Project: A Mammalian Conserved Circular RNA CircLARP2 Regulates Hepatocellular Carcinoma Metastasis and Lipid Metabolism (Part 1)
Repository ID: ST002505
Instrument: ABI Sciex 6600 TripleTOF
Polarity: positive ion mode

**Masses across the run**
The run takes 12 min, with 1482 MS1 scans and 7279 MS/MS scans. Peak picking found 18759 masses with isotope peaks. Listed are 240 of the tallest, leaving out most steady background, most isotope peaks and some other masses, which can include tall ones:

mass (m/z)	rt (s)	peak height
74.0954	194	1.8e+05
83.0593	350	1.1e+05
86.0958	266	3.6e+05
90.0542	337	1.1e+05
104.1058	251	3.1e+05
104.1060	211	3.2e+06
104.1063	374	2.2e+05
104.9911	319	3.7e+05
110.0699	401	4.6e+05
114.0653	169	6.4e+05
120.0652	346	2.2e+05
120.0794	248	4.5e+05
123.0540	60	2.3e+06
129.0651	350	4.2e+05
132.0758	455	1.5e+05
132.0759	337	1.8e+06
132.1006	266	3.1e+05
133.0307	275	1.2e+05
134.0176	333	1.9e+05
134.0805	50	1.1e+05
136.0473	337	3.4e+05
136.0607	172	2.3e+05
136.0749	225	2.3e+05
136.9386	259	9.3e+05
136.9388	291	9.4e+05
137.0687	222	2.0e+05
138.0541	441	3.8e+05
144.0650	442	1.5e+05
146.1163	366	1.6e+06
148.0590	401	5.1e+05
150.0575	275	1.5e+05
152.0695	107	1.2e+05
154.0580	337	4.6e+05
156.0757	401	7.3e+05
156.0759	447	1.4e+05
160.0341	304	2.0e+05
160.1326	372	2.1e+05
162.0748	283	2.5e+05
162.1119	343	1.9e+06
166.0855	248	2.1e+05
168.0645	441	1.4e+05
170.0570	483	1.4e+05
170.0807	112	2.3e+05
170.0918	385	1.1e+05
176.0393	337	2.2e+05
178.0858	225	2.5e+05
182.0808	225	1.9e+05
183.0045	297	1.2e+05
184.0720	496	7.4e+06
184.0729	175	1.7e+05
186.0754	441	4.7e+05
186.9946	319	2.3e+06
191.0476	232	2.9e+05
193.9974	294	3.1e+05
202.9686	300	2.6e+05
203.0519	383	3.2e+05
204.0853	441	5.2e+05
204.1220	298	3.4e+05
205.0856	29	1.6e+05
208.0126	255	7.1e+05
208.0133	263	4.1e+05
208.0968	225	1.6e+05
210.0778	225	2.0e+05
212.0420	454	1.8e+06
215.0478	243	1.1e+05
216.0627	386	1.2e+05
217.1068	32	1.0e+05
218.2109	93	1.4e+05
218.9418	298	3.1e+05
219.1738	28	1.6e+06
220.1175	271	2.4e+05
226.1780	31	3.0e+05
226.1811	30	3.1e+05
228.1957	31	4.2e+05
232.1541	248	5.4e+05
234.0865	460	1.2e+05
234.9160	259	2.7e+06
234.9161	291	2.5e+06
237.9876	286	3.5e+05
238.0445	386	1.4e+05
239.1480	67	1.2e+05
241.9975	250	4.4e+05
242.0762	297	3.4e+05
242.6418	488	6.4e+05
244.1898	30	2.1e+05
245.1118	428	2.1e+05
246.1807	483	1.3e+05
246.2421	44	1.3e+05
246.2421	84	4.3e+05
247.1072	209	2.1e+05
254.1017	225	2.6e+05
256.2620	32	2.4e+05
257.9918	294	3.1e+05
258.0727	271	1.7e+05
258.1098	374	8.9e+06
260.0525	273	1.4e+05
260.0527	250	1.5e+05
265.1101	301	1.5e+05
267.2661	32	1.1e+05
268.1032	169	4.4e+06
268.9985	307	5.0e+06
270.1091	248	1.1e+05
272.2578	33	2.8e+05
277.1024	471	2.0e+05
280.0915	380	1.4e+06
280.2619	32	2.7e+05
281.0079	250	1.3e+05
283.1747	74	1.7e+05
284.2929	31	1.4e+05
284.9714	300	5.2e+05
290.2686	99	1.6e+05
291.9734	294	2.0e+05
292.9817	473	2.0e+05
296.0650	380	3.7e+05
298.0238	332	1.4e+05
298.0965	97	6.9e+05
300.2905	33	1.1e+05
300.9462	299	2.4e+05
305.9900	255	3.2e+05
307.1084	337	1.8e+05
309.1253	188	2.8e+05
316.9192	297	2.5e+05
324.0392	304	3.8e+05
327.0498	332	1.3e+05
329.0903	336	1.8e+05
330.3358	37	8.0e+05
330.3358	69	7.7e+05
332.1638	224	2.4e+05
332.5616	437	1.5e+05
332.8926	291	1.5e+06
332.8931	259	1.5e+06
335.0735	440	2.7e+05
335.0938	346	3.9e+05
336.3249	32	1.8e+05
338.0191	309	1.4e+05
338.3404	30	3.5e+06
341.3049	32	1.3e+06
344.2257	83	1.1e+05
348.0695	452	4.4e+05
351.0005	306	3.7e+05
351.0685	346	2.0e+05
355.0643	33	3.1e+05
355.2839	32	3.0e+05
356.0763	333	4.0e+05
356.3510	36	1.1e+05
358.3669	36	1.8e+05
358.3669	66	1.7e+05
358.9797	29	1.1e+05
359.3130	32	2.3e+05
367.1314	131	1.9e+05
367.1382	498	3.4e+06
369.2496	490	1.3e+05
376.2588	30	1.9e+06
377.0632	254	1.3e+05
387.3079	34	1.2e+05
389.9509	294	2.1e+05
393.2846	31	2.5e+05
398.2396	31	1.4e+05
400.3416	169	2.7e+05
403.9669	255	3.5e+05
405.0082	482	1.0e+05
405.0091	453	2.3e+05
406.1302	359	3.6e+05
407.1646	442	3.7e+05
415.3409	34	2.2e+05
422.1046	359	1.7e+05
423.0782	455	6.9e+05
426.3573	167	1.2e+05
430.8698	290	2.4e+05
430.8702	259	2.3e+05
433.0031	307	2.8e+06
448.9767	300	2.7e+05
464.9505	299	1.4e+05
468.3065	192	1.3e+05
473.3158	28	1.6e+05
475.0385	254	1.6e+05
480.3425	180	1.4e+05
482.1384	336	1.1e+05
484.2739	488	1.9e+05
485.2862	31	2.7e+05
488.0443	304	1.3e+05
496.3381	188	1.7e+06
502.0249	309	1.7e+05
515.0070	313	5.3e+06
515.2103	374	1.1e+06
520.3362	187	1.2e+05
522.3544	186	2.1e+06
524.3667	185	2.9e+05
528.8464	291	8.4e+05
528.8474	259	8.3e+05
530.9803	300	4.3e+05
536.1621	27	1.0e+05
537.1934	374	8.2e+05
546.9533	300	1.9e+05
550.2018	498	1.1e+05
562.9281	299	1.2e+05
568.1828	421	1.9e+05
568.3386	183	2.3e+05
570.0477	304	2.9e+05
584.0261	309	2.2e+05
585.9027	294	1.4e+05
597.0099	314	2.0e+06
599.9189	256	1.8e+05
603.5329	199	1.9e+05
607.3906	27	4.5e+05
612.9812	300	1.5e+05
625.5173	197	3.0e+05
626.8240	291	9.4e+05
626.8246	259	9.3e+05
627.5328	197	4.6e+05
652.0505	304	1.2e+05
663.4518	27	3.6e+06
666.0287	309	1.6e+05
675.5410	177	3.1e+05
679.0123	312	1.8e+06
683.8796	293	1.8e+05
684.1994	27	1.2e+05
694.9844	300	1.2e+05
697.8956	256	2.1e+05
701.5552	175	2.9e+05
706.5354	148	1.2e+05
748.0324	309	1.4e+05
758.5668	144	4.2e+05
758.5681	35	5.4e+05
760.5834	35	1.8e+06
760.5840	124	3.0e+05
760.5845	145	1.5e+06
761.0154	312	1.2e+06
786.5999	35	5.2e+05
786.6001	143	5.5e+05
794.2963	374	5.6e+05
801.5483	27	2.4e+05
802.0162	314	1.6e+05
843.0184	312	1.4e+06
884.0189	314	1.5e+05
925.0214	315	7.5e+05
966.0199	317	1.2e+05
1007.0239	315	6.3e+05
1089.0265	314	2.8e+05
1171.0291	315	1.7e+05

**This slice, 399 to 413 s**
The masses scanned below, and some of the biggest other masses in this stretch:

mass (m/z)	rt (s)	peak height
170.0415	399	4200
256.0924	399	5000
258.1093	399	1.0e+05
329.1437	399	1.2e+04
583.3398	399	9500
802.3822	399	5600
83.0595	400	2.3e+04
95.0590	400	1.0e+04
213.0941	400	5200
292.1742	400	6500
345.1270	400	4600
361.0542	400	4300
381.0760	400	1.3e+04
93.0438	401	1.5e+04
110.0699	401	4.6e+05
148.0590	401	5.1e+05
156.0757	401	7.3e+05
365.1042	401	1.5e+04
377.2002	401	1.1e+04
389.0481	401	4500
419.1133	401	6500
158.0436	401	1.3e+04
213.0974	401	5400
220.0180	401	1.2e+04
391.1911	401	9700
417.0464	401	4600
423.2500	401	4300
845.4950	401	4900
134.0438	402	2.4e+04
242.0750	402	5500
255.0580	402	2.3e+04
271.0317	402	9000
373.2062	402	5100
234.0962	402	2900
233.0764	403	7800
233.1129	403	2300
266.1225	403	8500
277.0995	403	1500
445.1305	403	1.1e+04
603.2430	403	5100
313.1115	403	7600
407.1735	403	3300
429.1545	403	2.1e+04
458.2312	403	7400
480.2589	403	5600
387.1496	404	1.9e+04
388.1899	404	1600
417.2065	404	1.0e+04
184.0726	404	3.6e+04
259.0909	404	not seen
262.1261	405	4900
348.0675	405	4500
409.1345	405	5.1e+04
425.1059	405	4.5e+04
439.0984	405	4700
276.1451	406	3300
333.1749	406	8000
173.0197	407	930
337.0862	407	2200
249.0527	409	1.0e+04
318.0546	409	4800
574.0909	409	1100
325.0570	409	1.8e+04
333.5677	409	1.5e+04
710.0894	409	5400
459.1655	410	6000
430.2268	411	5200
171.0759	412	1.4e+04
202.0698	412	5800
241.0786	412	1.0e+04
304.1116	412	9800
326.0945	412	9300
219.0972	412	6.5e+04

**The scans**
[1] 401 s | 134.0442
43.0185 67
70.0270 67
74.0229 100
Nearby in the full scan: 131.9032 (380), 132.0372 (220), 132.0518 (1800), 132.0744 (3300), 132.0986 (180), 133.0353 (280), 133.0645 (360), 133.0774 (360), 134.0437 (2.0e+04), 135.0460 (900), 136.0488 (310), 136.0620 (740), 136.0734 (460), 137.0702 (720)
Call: [M+H]+ of C4H7NO4; a weak lead is Aspartic acid, NC(CC(=O)O)C(=O)O or something close to it. Likely class: Carboxylic acids and derivatives.
Fragment ions: 74.0229 C2H4NO2+ | 43.0185 C2H3O+
Candidates for C4H7NO4 [M+H]+, with the chance of each: 0.41 Aspartic acid, NC(CC(=O)O)C(=O)O | 0.59 not listed

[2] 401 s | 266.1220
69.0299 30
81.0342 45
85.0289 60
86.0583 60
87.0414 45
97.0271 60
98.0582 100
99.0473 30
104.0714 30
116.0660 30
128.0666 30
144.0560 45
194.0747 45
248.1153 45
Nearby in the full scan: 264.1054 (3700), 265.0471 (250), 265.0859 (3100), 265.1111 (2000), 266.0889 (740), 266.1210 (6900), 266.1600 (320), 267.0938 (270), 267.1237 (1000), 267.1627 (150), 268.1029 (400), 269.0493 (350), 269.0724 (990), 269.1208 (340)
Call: The ion is C10H20NO7+. A better scan would help confirm this.

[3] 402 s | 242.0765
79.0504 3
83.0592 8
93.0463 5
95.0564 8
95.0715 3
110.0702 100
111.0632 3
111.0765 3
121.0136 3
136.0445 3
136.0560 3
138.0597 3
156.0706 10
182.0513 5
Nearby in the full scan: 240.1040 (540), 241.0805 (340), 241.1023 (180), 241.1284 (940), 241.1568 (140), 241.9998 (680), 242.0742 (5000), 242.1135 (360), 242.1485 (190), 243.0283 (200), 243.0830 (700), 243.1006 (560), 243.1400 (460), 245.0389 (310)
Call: Likely formula C9H11N3O5 ([M+H]+, ion C9H12N3O5+). A better scan would help confirm this.
Fragment ions: 110.0702 C5H8N3+ | 83.0592 C4H7N2+
Candidates for C9H11N3O5 [M+H]+, with the chance of each: 0.20 O=C(O)CC(=O)NC(Cc1cnc[nH]1)C(=O)O (in silico) | 0.80 not listed

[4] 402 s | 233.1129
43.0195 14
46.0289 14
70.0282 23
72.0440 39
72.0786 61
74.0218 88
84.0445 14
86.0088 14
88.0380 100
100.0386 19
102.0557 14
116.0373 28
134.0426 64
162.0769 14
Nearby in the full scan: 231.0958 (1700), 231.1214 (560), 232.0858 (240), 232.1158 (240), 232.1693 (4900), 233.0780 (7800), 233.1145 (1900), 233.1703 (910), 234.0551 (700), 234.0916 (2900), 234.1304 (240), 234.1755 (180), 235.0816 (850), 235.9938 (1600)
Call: Likely formula C9H16N2O5 ([M+H]+, ion C9H17N2O5+). The spectrum may be mixed.
Fragment ions: 162.0769 C6H12NO4+ | 102.0557 C4H8NO2+ | 100.0386 C4H6NO2+ | 88.0380 C3H6NO2+ | 84.0445 C4H6NO+ | 72.0440 C3H6NO+ | 70.0282 C3H4NO+ | 46.0289 CH4NO+

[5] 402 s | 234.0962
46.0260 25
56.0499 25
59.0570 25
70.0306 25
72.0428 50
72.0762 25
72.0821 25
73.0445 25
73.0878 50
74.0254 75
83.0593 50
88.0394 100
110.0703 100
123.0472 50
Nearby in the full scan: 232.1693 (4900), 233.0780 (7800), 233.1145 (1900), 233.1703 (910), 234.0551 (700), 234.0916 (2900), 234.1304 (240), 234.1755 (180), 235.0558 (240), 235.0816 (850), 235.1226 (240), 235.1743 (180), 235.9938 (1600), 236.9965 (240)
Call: Best ion formula, uncertain: C9H16NO6+. Another ion of the same compound would help confirm this. Much of the strong signal is not assigned to this ion.

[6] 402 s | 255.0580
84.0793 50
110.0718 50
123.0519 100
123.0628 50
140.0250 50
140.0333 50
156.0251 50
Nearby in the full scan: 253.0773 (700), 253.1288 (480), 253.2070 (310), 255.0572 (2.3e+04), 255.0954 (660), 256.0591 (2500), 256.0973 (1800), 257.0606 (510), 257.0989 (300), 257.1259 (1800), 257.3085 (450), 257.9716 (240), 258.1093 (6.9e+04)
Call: Likely formula C8H12N2O6 ([M+Na]+, ion C8H12N2NaO6+). Another ion of the same compound would help confirm this.
Fragment ions: 156.0251 C4H7NNaO4+ | 140.0333 C6H6NO3+ | 123.0519 C4H8N2NaO+ | 84.0793 C5H10N+

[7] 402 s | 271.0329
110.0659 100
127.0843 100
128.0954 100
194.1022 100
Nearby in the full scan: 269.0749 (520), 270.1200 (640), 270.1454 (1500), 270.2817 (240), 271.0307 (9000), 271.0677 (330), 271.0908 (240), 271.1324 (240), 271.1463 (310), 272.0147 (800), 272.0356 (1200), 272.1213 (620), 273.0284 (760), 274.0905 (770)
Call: Elutes with scan 6, and the two masses fit one molecule, C8H12N2O6, as [M+Na]+ there and [M+K]+ here. So this ion is probably C8H12KN2O6+.

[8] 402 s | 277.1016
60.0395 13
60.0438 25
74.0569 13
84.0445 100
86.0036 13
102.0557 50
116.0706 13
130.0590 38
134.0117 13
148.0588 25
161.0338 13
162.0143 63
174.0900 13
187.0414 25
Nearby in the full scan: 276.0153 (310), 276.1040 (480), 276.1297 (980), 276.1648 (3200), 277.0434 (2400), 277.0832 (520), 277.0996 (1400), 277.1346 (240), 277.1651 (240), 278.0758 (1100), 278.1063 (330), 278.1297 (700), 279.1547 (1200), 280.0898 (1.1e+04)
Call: Best ion formula, uncertain: C10H17N2O7+. Likely class: Carboxylic acids and derivatives. The spectrum may be mixed.
Fragment ions: 161.0338 C8H5N2O2+ | 116.0706 C5H10NO2+ | 102.0557 C4H8NO2+ | 84.0445 C4H6NO+ | 60.0438 C2H6NO+
Candidates for C10H16N2O7 [M+H]+, with the chance of each: 0.08 CC(=O)NC(CO)C(=O)NC(CCC(=O)O)C(=O)O (in silico) | 0.06 Glu-glu, NC(CCC(=O)O)C(=O)NC(CCC(=O)O)C(=O)O | 0.86 not listed

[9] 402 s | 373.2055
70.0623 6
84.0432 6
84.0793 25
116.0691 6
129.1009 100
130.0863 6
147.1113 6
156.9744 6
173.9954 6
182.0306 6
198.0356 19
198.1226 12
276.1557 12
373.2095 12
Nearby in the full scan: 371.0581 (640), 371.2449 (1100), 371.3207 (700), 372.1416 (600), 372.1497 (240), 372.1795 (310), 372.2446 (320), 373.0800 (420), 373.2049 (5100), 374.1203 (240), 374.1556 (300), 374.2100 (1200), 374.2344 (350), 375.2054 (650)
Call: Likely formula C16H28N4O6 ([M+H]+, ion C16H29N4O6+). A better scan would help confirm this.
Fragment ions: 373.2095 C16H29N4O6+ precursor | 276.1557 C11H22N3O5+ | 198.1226 C9H16N3O2+ | 147.1113 C6H15N2O2+ | 130.0863 C6H12NO2+ | 129.1009 C6H13N2O+ | 84.0793 C5H10N+
Candidates for C16H28N4O6 [M+H]+, with the chance of each: 0.08 Glu-Lys-Pro, NCCCCC(NC(=O)C(N)CCC(=O)O)C(=O)N1CCCC1C(=O)O | 0.05 CC(=O)NC(CO)C(=O)NC(CCCCN)C(=O)N1CCCC1C(=O)O | 0.87 not listed

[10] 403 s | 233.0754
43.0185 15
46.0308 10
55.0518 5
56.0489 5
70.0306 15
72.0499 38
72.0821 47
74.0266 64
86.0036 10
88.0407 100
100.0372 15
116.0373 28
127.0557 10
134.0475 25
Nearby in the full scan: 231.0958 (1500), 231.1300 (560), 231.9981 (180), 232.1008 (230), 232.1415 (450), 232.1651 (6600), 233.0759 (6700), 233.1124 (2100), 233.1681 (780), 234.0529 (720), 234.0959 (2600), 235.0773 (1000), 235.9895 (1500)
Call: Elutes with scan 6, and the two masses fit one molecule, C8H12N2O6, as [M+Na]+ there and [M+H]+ here. The ion is then C8H13N2O6+.
Fragment ions: 88.0407 C3H6NO2+ | 72.0821 C4H10N+ | 56.0489 C3H6N+ | 43.0185 C2H3O+
Candidates for C8H12N2O6 [M+H]+, with the chance of each: 0.28 2-[(2-acetamidoacetyl)amino]butanedioic acid, CC(=O)NCC(=O)NC(CC(=O)O)C(=O)O | 0.72 not listed

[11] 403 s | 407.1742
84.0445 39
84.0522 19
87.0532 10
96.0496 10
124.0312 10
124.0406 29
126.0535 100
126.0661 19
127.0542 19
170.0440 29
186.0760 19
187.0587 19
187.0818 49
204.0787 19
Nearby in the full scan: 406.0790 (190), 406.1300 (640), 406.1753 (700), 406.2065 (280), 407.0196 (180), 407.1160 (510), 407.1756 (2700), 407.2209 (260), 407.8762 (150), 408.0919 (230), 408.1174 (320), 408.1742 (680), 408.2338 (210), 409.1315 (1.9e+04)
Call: Best ion formula, uncertain: C15H27N4O9+. A better scan would help confirm this.
Fragment ions: 187.0818 C6H11N4O3+ | 186.0760 C8H12NO4+ | 170.0440 C7H8NO4+ | 126.0661 C5H8N3O+ | 124.0406 C6H6NO2+ | 84.0445 C4H6NO+
Candidates for C15H26N4O9 [M+H]+, with the chance of each: 0.05 CC(=O)NC1C(NC(=O)CC(N)C(=O)NC(C)C(=O)O)OC(CO)C(O)C1O (in silico) | 0.04 CC(=O)NC1C(NC(=O)CC(NC(=O)C(C)N)C(=O)O)OC(CO)C(O)C1O (in silico) | 0.03 CC(=O)NC1C(NC(=O)CC(NCN)C(=O)CC(=O)O)OC(CO)C(O)C1O | 0.88 not listed

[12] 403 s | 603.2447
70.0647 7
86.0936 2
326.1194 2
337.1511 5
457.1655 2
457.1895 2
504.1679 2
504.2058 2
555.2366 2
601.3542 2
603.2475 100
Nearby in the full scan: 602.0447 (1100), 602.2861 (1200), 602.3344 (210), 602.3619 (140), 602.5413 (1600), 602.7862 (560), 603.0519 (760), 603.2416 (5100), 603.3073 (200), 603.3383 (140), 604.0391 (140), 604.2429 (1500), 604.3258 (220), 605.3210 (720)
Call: Precursor loses C6H10O4 to 457.1895. By mass alone: 70.0647 C4H8N+. No formula scored well. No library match.

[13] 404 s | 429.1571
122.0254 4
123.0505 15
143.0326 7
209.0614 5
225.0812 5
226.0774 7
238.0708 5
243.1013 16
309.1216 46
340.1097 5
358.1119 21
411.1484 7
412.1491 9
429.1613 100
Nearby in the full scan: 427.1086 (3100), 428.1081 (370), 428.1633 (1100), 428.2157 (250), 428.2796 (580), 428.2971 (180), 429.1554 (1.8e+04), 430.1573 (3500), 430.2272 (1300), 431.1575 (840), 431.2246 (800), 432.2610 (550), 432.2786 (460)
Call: Comes out with scan 11, and the two masses fit one molecule, C15H26N4O9, as [M+H]+ there and [M+Na]+ here. The ion is then C15H26N4NaO9+.
Fragment ions: 429.1613 C15H26N4NaO9+ precursor | 411.1484 C15H24N4NaO8+ | 340.1097 C12H19N3NaO7+ | 309.1216 C13H17N4O5+ | 238.0708 C11H12NO5+ | 225.0812 C5H13N4O6+

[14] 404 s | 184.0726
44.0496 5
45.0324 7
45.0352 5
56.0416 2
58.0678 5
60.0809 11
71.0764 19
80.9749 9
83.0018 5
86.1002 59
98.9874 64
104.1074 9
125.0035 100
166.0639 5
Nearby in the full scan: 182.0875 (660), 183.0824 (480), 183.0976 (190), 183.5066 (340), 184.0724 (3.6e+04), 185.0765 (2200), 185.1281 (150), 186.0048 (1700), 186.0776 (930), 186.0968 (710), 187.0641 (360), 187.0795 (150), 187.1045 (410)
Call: The ion is C5H15NO4P+. A better scan would help confirm this. Much of the strong signal is not assigned to this ion.

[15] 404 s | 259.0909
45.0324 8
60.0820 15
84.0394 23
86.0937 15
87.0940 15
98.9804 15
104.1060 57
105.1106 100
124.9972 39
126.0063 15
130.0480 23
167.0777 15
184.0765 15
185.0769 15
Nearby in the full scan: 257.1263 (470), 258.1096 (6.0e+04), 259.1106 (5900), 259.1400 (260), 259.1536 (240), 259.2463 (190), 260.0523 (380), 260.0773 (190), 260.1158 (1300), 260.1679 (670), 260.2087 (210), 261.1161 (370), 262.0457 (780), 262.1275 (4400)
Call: Precursor loses C5H7NO3 to 130.0480. By mass alone: 104.1060 C5H14NO+, 60.0820 C3H10N+, 45.0324 C2H5O+. No formula scored well. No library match.

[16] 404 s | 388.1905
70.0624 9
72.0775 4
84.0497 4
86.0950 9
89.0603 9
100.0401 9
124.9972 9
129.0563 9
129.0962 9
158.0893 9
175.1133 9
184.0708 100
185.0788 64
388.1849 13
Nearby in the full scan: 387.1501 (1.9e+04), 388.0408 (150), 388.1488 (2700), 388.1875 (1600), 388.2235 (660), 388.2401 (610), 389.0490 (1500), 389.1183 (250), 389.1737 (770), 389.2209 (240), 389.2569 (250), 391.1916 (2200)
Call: By mass alone: 100.0401 C4H6NO2+, 89.0603 C4H9O2+, 86.0950 C5H12N+. No formula scored well. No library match. The spectrum may be mixed.

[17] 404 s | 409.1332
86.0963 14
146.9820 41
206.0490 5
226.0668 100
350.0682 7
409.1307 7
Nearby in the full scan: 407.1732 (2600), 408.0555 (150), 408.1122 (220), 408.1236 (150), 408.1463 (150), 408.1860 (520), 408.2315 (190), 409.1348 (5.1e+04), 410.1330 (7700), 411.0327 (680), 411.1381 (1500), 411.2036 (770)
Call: Likely formula C13H27N2O9P ([M+Na]+, ion C13H27N2NaO9P+).
Fragment ions: 409.1307 C13H27N2NaO9P+ precursor | 226.0668 C8H13NNaO5+ | 146.9820 C2H5NaO4P+ | 86.0963 C5H12N+
Candidates for C13H27N2O9P [M+Na]+, with the chance of each: 0.15 CC(=O)NC1C(OP(=O)([O-])OCC[N+](C)(C)C)OC(CO)C(O)C1O (in silico) | 0.85 not listed

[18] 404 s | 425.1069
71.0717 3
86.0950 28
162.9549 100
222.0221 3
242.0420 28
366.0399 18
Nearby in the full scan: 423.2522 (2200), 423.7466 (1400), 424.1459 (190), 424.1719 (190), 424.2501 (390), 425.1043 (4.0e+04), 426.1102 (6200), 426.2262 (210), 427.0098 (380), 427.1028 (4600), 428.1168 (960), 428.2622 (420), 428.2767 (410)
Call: Comes out with scan 17, and together they fit one molecule, C13H27N2O9P, as [M+Na]+ there and [M+K]+ here. The ion is then C13H27KN2O9P+.
Fragment ions: 86.0950 C5H12N+

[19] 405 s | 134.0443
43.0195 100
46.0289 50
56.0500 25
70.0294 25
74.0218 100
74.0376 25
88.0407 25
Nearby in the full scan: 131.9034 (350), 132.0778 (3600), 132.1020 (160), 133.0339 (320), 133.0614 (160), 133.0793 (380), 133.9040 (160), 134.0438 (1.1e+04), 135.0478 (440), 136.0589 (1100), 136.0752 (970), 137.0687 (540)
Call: The ion is C4H8NO4+. A better scan would help confirm this. Much of the strong signal is not assigned to this ion.

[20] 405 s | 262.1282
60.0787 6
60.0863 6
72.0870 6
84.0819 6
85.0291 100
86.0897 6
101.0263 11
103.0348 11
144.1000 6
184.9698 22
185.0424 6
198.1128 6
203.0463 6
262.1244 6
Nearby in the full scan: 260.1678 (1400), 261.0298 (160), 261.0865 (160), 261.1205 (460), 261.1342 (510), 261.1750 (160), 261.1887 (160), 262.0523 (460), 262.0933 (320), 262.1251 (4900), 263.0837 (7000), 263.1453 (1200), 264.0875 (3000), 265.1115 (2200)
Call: CAR 4:1;O2, C11H19NO6, [M+H]+; acylcarnitine by its class-specific fragments.
Fragment ions: 198.1128 C10H16NO3+ | 85.0291 C4H5O2+ | 84.0819 C5H10N+

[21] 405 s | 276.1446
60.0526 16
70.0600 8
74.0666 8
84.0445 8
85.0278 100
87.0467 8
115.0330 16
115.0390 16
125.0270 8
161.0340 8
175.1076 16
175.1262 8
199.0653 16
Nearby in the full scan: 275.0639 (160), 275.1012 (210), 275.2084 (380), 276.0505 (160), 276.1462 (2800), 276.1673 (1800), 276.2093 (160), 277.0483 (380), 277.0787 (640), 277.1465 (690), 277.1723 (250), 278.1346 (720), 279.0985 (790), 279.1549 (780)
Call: The ion is C12H22NO6+.
Fragment ions: 115.0390 C5H7O3+ | 85.0278 C4H5O2+ | 84.0445 C4H6NO+

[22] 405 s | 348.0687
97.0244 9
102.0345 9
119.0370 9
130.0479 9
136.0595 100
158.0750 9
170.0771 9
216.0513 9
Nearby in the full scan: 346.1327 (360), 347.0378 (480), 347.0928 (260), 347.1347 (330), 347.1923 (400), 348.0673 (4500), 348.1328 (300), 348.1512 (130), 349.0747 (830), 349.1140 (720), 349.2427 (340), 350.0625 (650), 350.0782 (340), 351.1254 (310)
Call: adenosine 5'-monophosphate, Nc1ncnc2c1ncn2C1OC(COP(=O)(O)O)C(O)C1O or a close isomer (C10H14N5O7P, [M+H]+).
Fragment ions: 136.0595 C4H10NO4+ | 102.0345 C7H4N+
Candidates for C10H14N5O7P [M+H]+, with the chance of each: 0.37 adenosine 5'-monophosphate, Nc1ncnc2c1ncn2C1OC(COP(=O)(O)O)C(O)C1O | 0.04 2'-Adenylic acid, Nc1ncnc2c1ncn2C1OC(CO)C(O)C1OP(=O)(O)O | 0.03 3'-AMP, Nc1ncnc2c1ncn2C1OC(CO)C(OP(=O)(O)O)C1O | 0.56 not listed

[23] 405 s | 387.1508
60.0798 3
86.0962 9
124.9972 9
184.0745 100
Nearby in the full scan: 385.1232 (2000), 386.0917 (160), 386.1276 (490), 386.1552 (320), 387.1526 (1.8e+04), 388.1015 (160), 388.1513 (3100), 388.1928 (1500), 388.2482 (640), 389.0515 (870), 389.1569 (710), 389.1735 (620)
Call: Elutes with scan 17, and together they fit one molecule, C13H27N2O9P, as [M+Na]+ there and [M+H]+ here. So this ion is probably C13H28N2O9P+.
Fragment ions: 124.9972 C4HN2O3+ | 86.0962 C5H12N+
Candidates for C13H27N2O9P [M+H]+, with the chance of each: 0.11 CC(=O)NC1C(OP(=O)([O-])OCC[N+](C)(C)C)OC(CO)C(O)C1O (in silico) | 0.89 not listed

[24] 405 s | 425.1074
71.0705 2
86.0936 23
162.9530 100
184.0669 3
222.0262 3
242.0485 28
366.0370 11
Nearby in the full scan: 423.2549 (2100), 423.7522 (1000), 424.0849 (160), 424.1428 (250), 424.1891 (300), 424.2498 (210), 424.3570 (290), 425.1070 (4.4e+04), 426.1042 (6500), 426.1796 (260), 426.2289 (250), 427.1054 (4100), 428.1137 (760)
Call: Comes out with scan 17, and together they fit one molecule, C13H27N2O9P, as [M+Na]+ there and [M+K]+ here. The ion is then C13H27KN2O9P+.
Fragment ions: 366.0370 C10H18KNO9P+

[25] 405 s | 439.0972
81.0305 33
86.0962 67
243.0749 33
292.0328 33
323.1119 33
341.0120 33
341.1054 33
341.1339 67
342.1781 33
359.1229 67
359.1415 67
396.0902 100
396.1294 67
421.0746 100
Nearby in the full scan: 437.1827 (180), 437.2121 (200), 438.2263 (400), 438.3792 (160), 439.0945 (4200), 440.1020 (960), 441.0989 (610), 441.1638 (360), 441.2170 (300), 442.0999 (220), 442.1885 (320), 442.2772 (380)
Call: The ion is C17H20N4O8P+. A better scan would help confirm this.

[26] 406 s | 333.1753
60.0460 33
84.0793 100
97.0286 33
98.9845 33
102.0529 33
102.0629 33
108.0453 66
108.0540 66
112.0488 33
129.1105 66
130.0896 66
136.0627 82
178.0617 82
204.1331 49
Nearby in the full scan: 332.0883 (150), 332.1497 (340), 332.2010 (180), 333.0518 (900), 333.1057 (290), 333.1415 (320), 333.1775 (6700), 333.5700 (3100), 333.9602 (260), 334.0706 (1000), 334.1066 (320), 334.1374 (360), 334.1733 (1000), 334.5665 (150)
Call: Precursor loses C5H7NO3 to 204.1331. By mass alone: 108.0453 C6H6NO+, 84.0793 C5H10N+. No formula scored well. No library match.

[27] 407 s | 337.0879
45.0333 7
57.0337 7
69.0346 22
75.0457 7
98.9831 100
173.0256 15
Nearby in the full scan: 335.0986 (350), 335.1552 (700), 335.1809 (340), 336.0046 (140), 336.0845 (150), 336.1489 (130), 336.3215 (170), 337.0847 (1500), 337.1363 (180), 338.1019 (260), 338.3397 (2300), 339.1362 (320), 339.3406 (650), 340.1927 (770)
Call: Likely formula C9H21O11P ([M+H]+, ion C9H22O11P+).
Fragment ions: 98.9831 H4O4P+ | 69.0346 C4H5O+ | 57.0337 C3H5O+ | 45.0333 C2H5O+
Candidates for C9H21O11P [M+H]+, with the chance of each: 0.17 O=P(O)(OCC(O)CO)OCC(O)C(O)C(O)C(O)CO (in silico) | 0.83 not listed

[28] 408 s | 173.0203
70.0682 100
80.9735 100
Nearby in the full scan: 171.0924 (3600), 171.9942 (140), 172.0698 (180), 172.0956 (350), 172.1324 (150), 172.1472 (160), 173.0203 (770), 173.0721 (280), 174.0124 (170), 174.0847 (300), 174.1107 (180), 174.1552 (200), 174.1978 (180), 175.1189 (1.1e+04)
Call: Likely formula C3H9O6P ([M+H]+, ion C3H10O6P+). A better scan would help confirm this.
Fragment ions: 80.9735 H2O3P+
Candidates for C3H9O6P [M+H]+, with the chance of each: 0.37 Glycerol 2-phosphate, O=P(O)(O)OC(CO)CO | 0.06 Glycerol 3-phosphate, O=P(O)(O)OCC(O)CO | 0.03 1,3-dihydroxypropyl dihydrogen phosphate, O=P(O)(O)OC(O)CCO | 0.03 1,1-dihydroxypropan-2-yl dihydrogen phosphate, CC(OP(=O)(O)O)C(O)O | 0.51 not listed

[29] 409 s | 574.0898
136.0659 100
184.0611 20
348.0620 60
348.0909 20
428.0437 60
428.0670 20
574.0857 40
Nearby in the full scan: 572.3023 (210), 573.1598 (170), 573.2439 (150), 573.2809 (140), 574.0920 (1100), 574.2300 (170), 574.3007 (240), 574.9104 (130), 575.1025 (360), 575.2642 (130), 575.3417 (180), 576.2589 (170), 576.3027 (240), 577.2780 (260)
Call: Likely formula C16H25N5O14P2 ([M+H]+, ion C16H26N5O14P2+). A better scan would help confirm this.
Candidates for C16H25N5O14P2 [M+H]+, with the chance of each: 0.28 CC1OC(OP(=O)(O)OP(=O)(O)OCC2OC(n3cnc4c(N)ncnc43)C(O)C2O)C(O)C(O)C1O | 0.09 Nc1ncnc2c1ncn2C1OC(COP(=O)(O)OP(=O)(O)C2OC(CO)C(O)C(O)C2O)C(O)C1O | 0.09 COP(=O)(OCC1OC(n2cnc3c(N)ncnc32)C(O)C1O)OP(=O)(O)OCC1OC(O)C(O)C1O | 0.06 COC1OC(COP(=O)(O)OP(=O)(O)OCC2OC(n3cnc4c(N)ncnc43)C(O)C2O)C(O)C1O | 0.04 CC(OP(=O)(OCC1OC(n2cnc3c(N)ncnc32)C(O)C1O)OP(=O)(O)O)C(O)C(O)C(O)C=O | 0.44 not listed

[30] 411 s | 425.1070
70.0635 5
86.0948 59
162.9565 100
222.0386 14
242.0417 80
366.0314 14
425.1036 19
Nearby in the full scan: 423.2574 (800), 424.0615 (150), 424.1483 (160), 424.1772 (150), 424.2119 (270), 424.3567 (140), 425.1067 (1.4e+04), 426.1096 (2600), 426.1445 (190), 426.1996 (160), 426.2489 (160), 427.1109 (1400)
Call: Comes out with scan 17, and the two masses fit one molecule, C13H27N2O9P, as [M+Na]+ there and [M+K]+ here. That would make the ion C13H27KN2O9P+.
Fragment ions: 425.1036 C13H27KN2O9P+ precursor | 366.0314 C10H18KNO9P+ | 162.9565 C2H5KO4P+

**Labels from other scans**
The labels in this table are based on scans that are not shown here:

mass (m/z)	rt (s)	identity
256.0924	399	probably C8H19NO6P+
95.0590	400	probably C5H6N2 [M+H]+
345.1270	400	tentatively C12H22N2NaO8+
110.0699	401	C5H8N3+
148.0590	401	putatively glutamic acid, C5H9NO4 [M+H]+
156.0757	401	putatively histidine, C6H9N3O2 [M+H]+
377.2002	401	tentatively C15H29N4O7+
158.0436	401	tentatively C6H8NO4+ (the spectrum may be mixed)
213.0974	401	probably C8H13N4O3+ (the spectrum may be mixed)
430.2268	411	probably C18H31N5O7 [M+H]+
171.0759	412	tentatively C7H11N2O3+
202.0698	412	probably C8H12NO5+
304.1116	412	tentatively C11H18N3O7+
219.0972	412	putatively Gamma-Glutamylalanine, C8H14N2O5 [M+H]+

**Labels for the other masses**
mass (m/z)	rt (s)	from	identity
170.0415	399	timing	probably [M+Na]+ of the molecule that gives 148.0590 (putatively glutamic acid)
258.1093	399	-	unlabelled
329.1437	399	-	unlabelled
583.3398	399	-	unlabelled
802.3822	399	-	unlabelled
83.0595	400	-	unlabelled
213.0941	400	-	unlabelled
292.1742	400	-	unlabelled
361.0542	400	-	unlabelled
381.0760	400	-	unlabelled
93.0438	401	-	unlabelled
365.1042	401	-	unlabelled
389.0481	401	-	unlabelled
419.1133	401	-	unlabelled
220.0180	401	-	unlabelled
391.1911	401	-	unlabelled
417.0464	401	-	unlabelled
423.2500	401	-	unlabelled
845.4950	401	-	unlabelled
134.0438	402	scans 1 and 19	tentatively Aspartic acid or an isomer, C4H7NO4 [M+H]+
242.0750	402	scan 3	probably C9H11N3O5 [M+H]+
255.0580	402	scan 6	probably C8H12N2O6 [M+Na]+
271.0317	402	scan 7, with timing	probably [M+K]+ of the molecule that gives 255.0580 (C8H12N2O6)
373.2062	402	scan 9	probably C16H28N4O6 [M+H]+
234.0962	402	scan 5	tentatively C9H16NO6+ (the spectrum may be mixed)
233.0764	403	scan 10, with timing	probably [M+H]+ of the molecule that gives 255.0580 (C8H12N2O6)
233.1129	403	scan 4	probably C9H16N2O5 [M+H]+ (the spectrum may be mixed)
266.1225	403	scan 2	probably C10H20NO7+
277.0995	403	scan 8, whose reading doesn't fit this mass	unlabelled
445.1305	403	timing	probably [M+K]+ of the molecule that gives 429.1545 (tentatively C15H26N4O9)
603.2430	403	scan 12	unlabelled
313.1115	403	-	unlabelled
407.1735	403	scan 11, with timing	probably [M+H]+ of the molecule that gives 429.1545 (tentatively C15H26N4O9)
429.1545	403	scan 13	tentatively C15H26N4NaO9+, which with 407.1735 and 445.1305 fits [M+Na]+ of C15H26N4O9
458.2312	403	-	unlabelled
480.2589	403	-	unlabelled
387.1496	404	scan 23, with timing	probably [M+H]+ of the molecule that gives 409.1345 (C13H27N2O9P)
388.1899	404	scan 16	unlabelled
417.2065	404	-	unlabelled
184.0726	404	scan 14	probably C5H15NO4P+ (the spectrum may be mixed)
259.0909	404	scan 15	unlabelled
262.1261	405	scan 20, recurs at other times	CAR 4:1;O2, C11H19NO6 [M+H]+ (perhaps background, or a peak's tail)
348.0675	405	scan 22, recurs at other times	adenosine 5'-monophosphate or an isomer, C10H14N5O7P [M+H]+ (perhaps background, or a peak's tail)
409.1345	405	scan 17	probably C13H27N2O9P [M+Na]+
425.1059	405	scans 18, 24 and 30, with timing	probably [M+K]+ of the molecule that gives 409.1345 (C13H27N2O9P)
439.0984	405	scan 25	probably C17H20N4O8P+
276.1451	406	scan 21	C12H22NO6+
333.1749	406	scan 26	unlabelled
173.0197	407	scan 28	probably C3H9O6P [M+H]+
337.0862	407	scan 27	probably C9H21O11P [M+H]+
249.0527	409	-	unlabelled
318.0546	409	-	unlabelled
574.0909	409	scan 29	probably C16H25N5O14P2 [M+H]+
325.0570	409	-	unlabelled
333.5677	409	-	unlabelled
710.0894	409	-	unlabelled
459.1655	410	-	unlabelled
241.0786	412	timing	probably [M+Na]+ of the molecule that gives 219.0972 (putatively Gamma-Glutamylalanine)
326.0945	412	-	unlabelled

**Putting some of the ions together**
- At 401 s, 2 masses probably come from one molecule, putatively glutamic acid (C5H9NO4): 148.0590 [M+H]+ and 170.0415 [M+Na]+.
- At 402 s, 3 masses probably come from one molecule, C8H12N2O6: 255.0580 [M+Na]+, 233.0764 [M+H]+ and 271.0317 [M+K]+.
- At 403 s, 3 masses probably come from one molecule, C15H26N4O9: 429.1545 [M+Na]+, 407.1735 [M+H]+ and 445.1305 [M+K]+.
- At 405 s, 3 masses probably come from one molecule, C13H27N2O9P: 409.1345 [M+Na]+, 387.1496 [M+H]+ and 425.1059 [M+K]+.
- At 412 s, 2 masses probably come from one molecule, putatively Gamma-Glutamylalanine (C8H14N2O5): 219.0972 [M+H]+ and 241.0786 [M+Na]+.